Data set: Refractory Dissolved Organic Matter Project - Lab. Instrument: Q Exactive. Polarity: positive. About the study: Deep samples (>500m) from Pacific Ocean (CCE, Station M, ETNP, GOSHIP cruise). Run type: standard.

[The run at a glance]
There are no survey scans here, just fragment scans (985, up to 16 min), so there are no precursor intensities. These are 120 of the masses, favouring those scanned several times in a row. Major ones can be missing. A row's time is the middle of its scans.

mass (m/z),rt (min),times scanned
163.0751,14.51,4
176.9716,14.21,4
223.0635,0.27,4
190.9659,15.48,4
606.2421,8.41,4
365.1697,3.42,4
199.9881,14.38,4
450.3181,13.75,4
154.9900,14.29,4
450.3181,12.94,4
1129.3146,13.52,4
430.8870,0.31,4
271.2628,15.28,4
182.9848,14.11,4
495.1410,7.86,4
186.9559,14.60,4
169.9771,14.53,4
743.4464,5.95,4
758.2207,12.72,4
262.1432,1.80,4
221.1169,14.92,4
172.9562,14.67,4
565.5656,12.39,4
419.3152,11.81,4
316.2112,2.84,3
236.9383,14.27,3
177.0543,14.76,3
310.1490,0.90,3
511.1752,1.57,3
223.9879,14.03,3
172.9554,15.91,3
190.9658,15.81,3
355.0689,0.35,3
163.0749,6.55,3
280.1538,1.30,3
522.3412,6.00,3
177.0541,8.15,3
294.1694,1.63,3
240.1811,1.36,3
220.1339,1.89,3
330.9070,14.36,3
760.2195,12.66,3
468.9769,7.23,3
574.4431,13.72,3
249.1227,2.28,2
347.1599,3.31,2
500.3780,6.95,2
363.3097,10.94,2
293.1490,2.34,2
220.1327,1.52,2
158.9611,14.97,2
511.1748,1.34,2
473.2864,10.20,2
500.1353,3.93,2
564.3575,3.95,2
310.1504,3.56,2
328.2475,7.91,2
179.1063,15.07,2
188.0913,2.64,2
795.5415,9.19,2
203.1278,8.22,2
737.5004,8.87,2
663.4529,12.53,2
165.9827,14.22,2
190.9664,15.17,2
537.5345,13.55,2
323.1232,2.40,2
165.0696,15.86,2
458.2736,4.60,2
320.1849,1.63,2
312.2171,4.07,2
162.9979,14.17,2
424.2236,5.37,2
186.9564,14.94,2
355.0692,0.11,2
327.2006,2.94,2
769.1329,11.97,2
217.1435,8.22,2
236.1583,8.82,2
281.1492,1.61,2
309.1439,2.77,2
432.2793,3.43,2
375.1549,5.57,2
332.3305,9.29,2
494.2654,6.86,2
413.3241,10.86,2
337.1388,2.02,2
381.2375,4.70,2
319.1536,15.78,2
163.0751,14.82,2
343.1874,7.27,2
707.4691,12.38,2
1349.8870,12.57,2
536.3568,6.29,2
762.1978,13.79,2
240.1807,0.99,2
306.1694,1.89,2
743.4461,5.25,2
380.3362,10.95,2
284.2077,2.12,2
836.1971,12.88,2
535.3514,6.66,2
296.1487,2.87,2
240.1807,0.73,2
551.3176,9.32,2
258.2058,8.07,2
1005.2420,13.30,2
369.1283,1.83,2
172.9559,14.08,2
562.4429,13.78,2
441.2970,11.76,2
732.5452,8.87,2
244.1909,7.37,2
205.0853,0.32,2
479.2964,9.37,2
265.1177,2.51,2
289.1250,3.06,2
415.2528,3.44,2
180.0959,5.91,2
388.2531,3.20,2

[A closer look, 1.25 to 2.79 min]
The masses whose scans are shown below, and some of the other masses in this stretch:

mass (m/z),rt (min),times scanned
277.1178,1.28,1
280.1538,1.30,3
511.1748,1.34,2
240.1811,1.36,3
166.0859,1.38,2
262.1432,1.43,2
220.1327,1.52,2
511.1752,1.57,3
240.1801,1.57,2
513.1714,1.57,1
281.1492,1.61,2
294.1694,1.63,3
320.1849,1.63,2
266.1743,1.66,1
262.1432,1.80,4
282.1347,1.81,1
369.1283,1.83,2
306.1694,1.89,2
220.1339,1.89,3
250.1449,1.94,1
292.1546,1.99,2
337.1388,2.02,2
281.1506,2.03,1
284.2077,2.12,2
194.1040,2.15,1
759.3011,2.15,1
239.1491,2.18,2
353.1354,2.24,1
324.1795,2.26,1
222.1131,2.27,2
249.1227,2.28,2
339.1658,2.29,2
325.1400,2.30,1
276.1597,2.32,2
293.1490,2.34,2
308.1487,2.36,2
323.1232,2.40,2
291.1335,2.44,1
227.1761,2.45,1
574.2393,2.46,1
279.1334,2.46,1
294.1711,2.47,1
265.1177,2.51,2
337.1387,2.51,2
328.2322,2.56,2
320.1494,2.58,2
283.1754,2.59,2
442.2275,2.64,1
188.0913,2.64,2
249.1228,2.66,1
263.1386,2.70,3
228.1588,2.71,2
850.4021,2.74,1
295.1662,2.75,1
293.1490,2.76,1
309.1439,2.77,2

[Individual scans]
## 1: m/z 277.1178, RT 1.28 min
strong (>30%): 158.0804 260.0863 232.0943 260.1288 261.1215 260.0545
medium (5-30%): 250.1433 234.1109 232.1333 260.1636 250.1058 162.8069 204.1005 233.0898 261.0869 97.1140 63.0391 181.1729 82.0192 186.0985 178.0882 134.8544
Neutral losses: HCN to 250.1058, HNCO to 234.1109. Low-mass fragments fit 158.0804 C7H12NO3+. No confident formula. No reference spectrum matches.

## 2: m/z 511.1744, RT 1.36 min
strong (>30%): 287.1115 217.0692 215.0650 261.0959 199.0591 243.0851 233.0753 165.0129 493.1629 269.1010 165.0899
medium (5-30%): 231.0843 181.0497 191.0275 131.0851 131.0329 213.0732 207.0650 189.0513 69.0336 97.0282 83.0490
Neutral losses: H2O to 493.1629. Low-mass fragments fit 131.0851 C10H11+, 97.0282 C5H5O2+, 83.0490 C5H7O+, 69.0336 C4H5O+. No confident formula. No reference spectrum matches.

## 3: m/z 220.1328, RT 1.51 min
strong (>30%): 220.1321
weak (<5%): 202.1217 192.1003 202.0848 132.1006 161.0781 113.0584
Ion C13H18NO2+, likely [M+H]+ of C13H17NO2; structure open. Estimated probability 0.74.
Peak assignments:
113.0584 = C6H9O2+
132.1006 = C6H14NO2+ loss of C7H4
192.1003 = C11H14NO2+ loss of C2H4
202.1217 = C13H16NO+ loss of H2O
220.1321 = precursor

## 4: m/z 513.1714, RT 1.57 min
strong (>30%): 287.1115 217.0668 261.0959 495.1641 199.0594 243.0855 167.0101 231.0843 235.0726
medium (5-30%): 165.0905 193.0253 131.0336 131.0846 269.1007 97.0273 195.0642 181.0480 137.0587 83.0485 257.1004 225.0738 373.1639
Low-mass fragments fit 165.0905 C10H13O2+, 131.0846 C10H11+, 131.0336 C5H7O4+, 83.0485 C5H7O+. No confident formula. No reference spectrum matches.

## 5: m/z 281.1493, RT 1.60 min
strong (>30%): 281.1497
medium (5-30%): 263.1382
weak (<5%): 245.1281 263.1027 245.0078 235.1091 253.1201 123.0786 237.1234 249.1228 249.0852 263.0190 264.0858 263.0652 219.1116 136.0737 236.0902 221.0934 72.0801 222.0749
Neutral losses: H2O to 263.1382, 2 H2O to 245.1281. Formula candidates: C14H21N2O4+, score 0.70. The first would be C14H20N2O4 as [M+H]+. If C14H21N2O4+: assigned ions: 263.1382 C14H19N2O3+, 249.1228 C13H17N2O3+, 245.1281 C14H17N2O2+, 236.0902 C12H14NO4+, 222.0749 C11H12NO4+, 219.1116 C12H15N2O2+, 72.0801 C4H10N+. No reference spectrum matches.

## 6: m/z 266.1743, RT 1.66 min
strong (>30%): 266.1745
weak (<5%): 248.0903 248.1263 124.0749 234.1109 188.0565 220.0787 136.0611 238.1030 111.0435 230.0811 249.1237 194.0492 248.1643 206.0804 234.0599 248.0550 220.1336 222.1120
Ion formula probably C15H24NO3+. This spectrum alone may not be enough to confirm it.

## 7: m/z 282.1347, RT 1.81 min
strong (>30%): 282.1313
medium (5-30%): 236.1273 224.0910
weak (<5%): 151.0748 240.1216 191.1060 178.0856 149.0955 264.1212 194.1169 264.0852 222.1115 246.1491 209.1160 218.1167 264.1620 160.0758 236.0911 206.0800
Low-mass fragments fit 151.0748 C9H11O2+, 149.0955 C10H13O+. No confident formula. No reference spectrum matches.

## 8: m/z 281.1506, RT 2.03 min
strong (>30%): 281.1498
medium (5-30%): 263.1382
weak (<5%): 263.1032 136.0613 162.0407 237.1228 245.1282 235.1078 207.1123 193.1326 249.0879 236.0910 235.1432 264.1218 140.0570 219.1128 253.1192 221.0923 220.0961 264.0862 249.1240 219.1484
Neutral losses: 2 H2O to 245.1282, C2H6O to 235.1078. Low-mass fragments fit 136.0613 C5H6N5+. Commonly read as 136.0613 (protonated adenine), though other structures fit. No confident formula. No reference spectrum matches.

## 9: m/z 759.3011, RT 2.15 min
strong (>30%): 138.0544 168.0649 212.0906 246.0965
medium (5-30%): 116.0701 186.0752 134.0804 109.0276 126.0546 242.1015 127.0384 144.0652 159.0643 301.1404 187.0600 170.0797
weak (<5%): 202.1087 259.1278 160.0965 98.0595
Ion formula probably C30H51N2O20+. Estimated probability 0.84.
Peak assignments:
98.0595 = C5H8NO+
109.0276 = C6H5O2+
116.0701 = C5H10NO2+
126.0546 = C6H8NO2+
127.0384 = C6H7O3+
134.0804 = C5H12NO3+
138.0544 = C7H8NO2+
144.0652 = C6H10NO3+
159.0643 = C7H11O4+
160.0965 = C7H14NO3+
168.0649 = C8H10NO3+
170.0797 = C8H12NO3+
186.0752 = C8H12NO4+
187.0600 = C8H11O5+
212.0906 = C10H14NO4+
242.1015 = C11H16NO5+
246.0965 = C10H16NO6+
259.1278 = C11H19N2O5+

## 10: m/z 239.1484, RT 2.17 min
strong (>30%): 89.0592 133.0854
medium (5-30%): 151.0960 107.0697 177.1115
Likely pentaethylene glycol, OCCOCCOCCOCCOCCO (C10H22O6, [M+H]+). Estimated probability 0.84. Class: Organooxygen compounds.
Possible structures for C10H22O6 [M+H]+ (probability):
pentaethylene glycol, OCCOCCOCCOCCOCCO, p=0.84
none of these, p=0.16
Peak assignments:
89.0592 = C4H9O2+
107.0697 = C4H11O3+
133.0854 = C6H13O3+
151.0960 = C6H15O4+ loss of C4H8O2
177.1115 = C8H17O4+ loss of C2H6O2

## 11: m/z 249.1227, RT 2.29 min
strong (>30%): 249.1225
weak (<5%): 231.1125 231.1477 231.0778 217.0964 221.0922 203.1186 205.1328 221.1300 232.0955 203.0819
Ion C13H17N2O3+, likely [M+H]+ of C13H16N2O3; structure open. Estimated probability 0.72.
Peak assignments:
205.1328 = C12H17N2O+ loss of CO2
217.0964 = C12H13N2O2+ loss of CH4O
231.1125 = C13H15N2O2+ loss of H2O
232.0955 = C13H14NO3+ loss of NH3
249.1225 = precursor

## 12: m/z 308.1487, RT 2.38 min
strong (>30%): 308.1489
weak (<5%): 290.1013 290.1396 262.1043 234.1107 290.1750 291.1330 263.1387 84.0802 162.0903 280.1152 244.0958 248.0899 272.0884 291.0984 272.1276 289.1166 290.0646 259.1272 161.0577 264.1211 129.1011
Ion formula probably C16H22NO5+.

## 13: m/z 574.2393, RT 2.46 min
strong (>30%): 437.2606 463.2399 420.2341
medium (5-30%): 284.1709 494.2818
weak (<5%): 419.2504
Ion formula probably C21H36N9O8S+. Estimated probability 0.54.
Peak assignments:
284.1709 = C12H22N5O3+
419.2504 = C19H31N8O3+
437.2606 = C19H33N8O4+
463.2399 = C20H31N8O5+
494.2818 = C21H36N9O5+ loss of SO3

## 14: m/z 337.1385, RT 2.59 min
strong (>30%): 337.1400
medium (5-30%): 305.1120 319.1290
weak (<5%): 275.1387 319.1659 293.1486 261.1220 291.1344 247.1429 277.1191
Ion formula probably C16H21N2O6+. This scan alone may not settle the call. Estimated probability 0.88.
Peak assignments:
247.1429 = C14H19N2O2+ loss of C2H2O4
261.1220 = C14H17N2O3+ loss of C2H4O3
275.1387 = C15H19N2O3+ loss of CH2O3
293.1486 = C15H21N2O4+ loss of CO2
305.1120 = C15H17N2O5+ loss of CH4O
337.1400 = precursor

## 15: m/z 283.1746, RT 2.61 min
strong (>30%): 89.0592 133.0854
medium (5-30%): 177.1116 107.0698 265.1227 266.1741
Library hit: Hexaethylene glycol; C12H26O7; [M+H]+; OCCOCCOCCOCCOCCOCCO. Compound class: Organic oxygen compounds / Organooxygen compounds.
Peak assignments:
89.0592 = C4H9O2+
133.0854 = C6H13O3+
177.1116 = C8H17O4+

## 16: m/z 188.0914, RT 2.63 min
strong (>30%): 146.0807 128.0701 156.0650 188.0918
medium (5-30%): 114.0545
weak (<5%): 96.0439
Composition C8H14NO4+; not identified further. Estimated probability 1.00.
Peak assignments:
96.0439 = C5H6NO+ loss of C3H8O3
114.0545 = C5H8NO2+ loss of C3H6O2
128.0701 = C6H10NO2+ loss of C2H4O2
146.0807 = C6H12NO3+ loss of C2H2O
156.0650 = C7H10NO3+ loss of CH4O
188.0918 = precursor

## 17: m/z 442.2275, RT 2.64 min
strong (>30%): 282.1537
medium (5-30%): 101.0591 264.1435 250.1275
Formula candidates: C18H36NO11+, score 0.64. The first would be C18H32O11 as [M+NH4]+. If C18H36NO11+: assigned ions: 282.1537 C11H24NO7+, 264.1435 C11H22NO6+, 250.1275 C10H20NO6+, 101.0591 C5H9O2+. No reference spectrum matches.

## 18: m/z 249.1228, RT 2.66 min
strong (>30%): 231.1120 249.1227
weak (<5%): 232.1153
Ion C13H17N2O3+, likely [M+H]+ of C13H16N2O3; structure open. Estimated probability 0.90.
Possible structures for C13H16N2O3 [M+H]+ (probability):
COc1ccc(C(O)c2nccn2C)cc1OC, p=0.10
CCC(C)C1Nc2c(cccc2C(=O)O)NC1=O, p=0.03
none of these, p=0.87
Peak assignments:
231.1120 = C13H15N2O2+ loss of H2O
249.1227 = precursor

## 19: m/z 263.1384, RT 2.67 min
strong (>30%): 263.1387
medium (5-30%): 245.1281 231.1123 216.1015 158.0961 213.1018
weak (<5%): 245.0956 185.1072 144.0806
Ion C14H19N2O3+, likely [M+H]+ of C14H18N2O3; structure open. Estimated probability 0.88.
Peak assignments:
144.0806 = C10H10N+
158.0961 = C11H12N+
185.1072 = C12H13N2+ loss of C2H6O3
213.1018 = C13H13N2O+
216.1015 = C13H14NO2+ loss of CH5NO
231.1123 = C13H15N2O2+ loss of CH4O
245.1281 = C14H17N2O2+ loss of H2O
263.1387 = precursor

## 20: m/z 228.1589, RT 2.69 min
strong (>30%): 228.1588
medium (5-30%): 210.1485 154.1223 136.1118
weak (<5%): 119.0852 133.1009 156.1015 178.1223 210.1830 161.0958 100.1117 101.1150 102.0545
Ion C12H22NO3+, likely [M+H]+ of C12H21NO3; structure open. Estimated probability 0.91.
Peak assignments:
100.1117 = C6H14N+
102.0545 = C4H8NO2+
119.0852 = C9H11+
133.1009 = C10H13+
136.1118 = C9H14N+ loss of C3H8O3
154.1223 = C9H16NO+ loss of C3H6O2
156.1015 = C8H14NO2+ loss of C4H8O
161.0958 = C11H13O+
178.1223 = C11H16NO+
210.1485 = C12H20NO2+ loss of H2O
228.1588 = precursor

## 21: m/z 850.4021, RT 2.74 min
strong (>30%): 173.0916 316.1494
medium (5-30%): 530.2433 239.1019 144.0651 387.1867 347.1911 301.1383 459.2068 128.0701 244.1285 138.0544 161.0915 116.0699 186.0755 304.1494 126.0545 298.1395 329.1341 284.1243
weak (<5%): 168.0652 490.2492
Ion C35H60N7O17+, likely [M+H]+ of C35H59N7O17; structure open. Estimated probability 0.90. Class: Carboxylic acids and derivatives.
Peak assignments:
116.0699 = C5H10NO2+
126.0545 = C6H8NO2+
128.0701 = C6H10NO2+
138.0544 = C7H8NO2+
144.0651 = C6H10NO3+
161.0915 = C6H13N2O3+
168.0652 = C8H10NO3+
173.0916 = C7H13N2O3+
186.0755 = C8H12NO4+
239.1019 = C11H15N2O4+
284.1243 = C13H14N7O+
301.1383 = C13H21N2O6+
329.1341 = C15H17N6O3+
347.1911 = C14H27N4O6+
387.1867 = C16H27N4O7+
459.2068 = C19H31N4O9+
490.2492 = C20H36N5O9+

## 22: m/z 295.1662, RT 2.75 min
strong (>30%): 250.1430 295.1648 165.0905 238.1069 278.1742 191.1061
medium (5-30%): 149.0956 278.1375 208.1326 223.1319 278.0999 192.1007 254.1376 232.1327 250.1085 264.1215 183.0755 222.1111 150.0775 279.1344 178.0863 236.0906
Reads as calcium adduct ion (CaC11H29NO5+). Estimated probability 0.53.

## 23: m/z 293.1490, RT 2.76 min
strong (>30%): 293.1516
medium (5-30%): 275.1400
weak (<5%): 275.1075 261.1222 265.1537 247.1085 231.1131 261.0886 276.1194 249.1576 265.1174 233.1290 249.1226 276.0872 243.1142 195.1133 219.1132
Neutral losses: CO to 265.1537, C2H4 to 265.1174, CH4O to 261.1222. No confident formula. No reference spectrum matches.

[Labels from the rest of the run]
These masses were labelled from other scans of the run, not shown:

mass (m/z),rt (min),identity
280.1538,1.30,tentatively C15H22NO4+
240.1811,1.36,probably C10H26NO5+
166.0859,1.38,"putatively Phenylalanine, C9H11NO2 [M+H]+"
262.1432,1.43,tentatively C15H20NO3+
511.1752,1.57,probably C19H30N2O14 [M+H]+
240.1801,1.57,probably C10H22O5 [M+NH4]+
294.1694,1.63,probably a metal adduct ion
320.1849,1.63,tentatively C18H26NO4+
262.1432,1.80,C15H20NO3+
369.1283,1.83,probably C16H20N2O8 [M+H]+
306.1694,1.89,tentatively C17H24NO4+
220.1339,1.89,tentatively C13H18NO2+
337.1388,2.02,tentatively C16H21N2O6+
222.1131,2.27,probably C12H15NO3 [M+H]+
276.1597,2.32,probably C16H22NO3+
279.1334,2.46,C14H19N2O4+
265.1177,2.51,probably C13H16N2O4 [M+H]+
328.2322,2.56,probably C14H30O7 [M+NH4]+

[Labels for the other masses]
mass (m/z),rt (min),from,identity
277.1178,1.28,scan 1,unknown
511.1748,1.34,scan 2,unknown
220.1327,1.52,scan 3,probably C13H17NO2 [M+H]+
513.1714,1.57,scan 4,unknown
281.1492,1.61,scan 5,unknown
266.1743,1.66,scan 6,tentatively C15H24NO3+
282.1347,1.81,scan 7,unknown
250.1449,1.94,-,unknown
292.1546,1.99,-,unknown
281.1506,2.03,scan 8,unknown
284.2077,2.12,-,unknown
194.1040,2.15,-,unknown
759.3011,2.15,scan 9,tentatively C30H51N2O20+
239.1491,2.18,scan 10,"likely pentaethylene glycol, C10H22O6 [M+H]+, usually a lab contaminant"
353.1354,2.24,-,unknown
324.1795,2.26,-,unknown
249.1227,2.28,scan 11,probably C13H16N2O3 [M+H]+
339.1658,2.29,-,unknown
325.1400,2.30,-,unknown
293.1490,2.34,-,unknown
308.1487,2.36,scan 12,tentatively C16H22NO5+
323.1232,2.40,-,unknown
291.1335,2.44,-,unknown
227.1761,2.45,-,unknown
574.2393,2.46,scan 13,tentatively C21H36N9O8S+
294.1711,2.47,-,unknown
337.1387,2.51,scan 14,tentatively C16H21N2O6+
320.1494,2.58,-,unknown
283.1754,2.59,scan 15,"putatively Hexaethylene glycol, C12H26O7 [M+H]+, usually a lab contaminant"
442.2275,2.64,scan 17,unknown
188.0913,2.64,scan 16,C8H14NO4+
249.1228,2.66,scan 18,probably C13H16N2O3 [M+H]+
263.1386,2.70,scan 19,probably C14H18N2O3 [M+H]+
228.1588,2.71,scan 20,probably C12H21NO3 [M+H]+
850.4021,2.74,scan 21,probably C35H59N7O17 [M+H]+
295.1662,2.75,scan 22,probably a calcium adduct ion
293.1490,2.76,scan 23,unknown
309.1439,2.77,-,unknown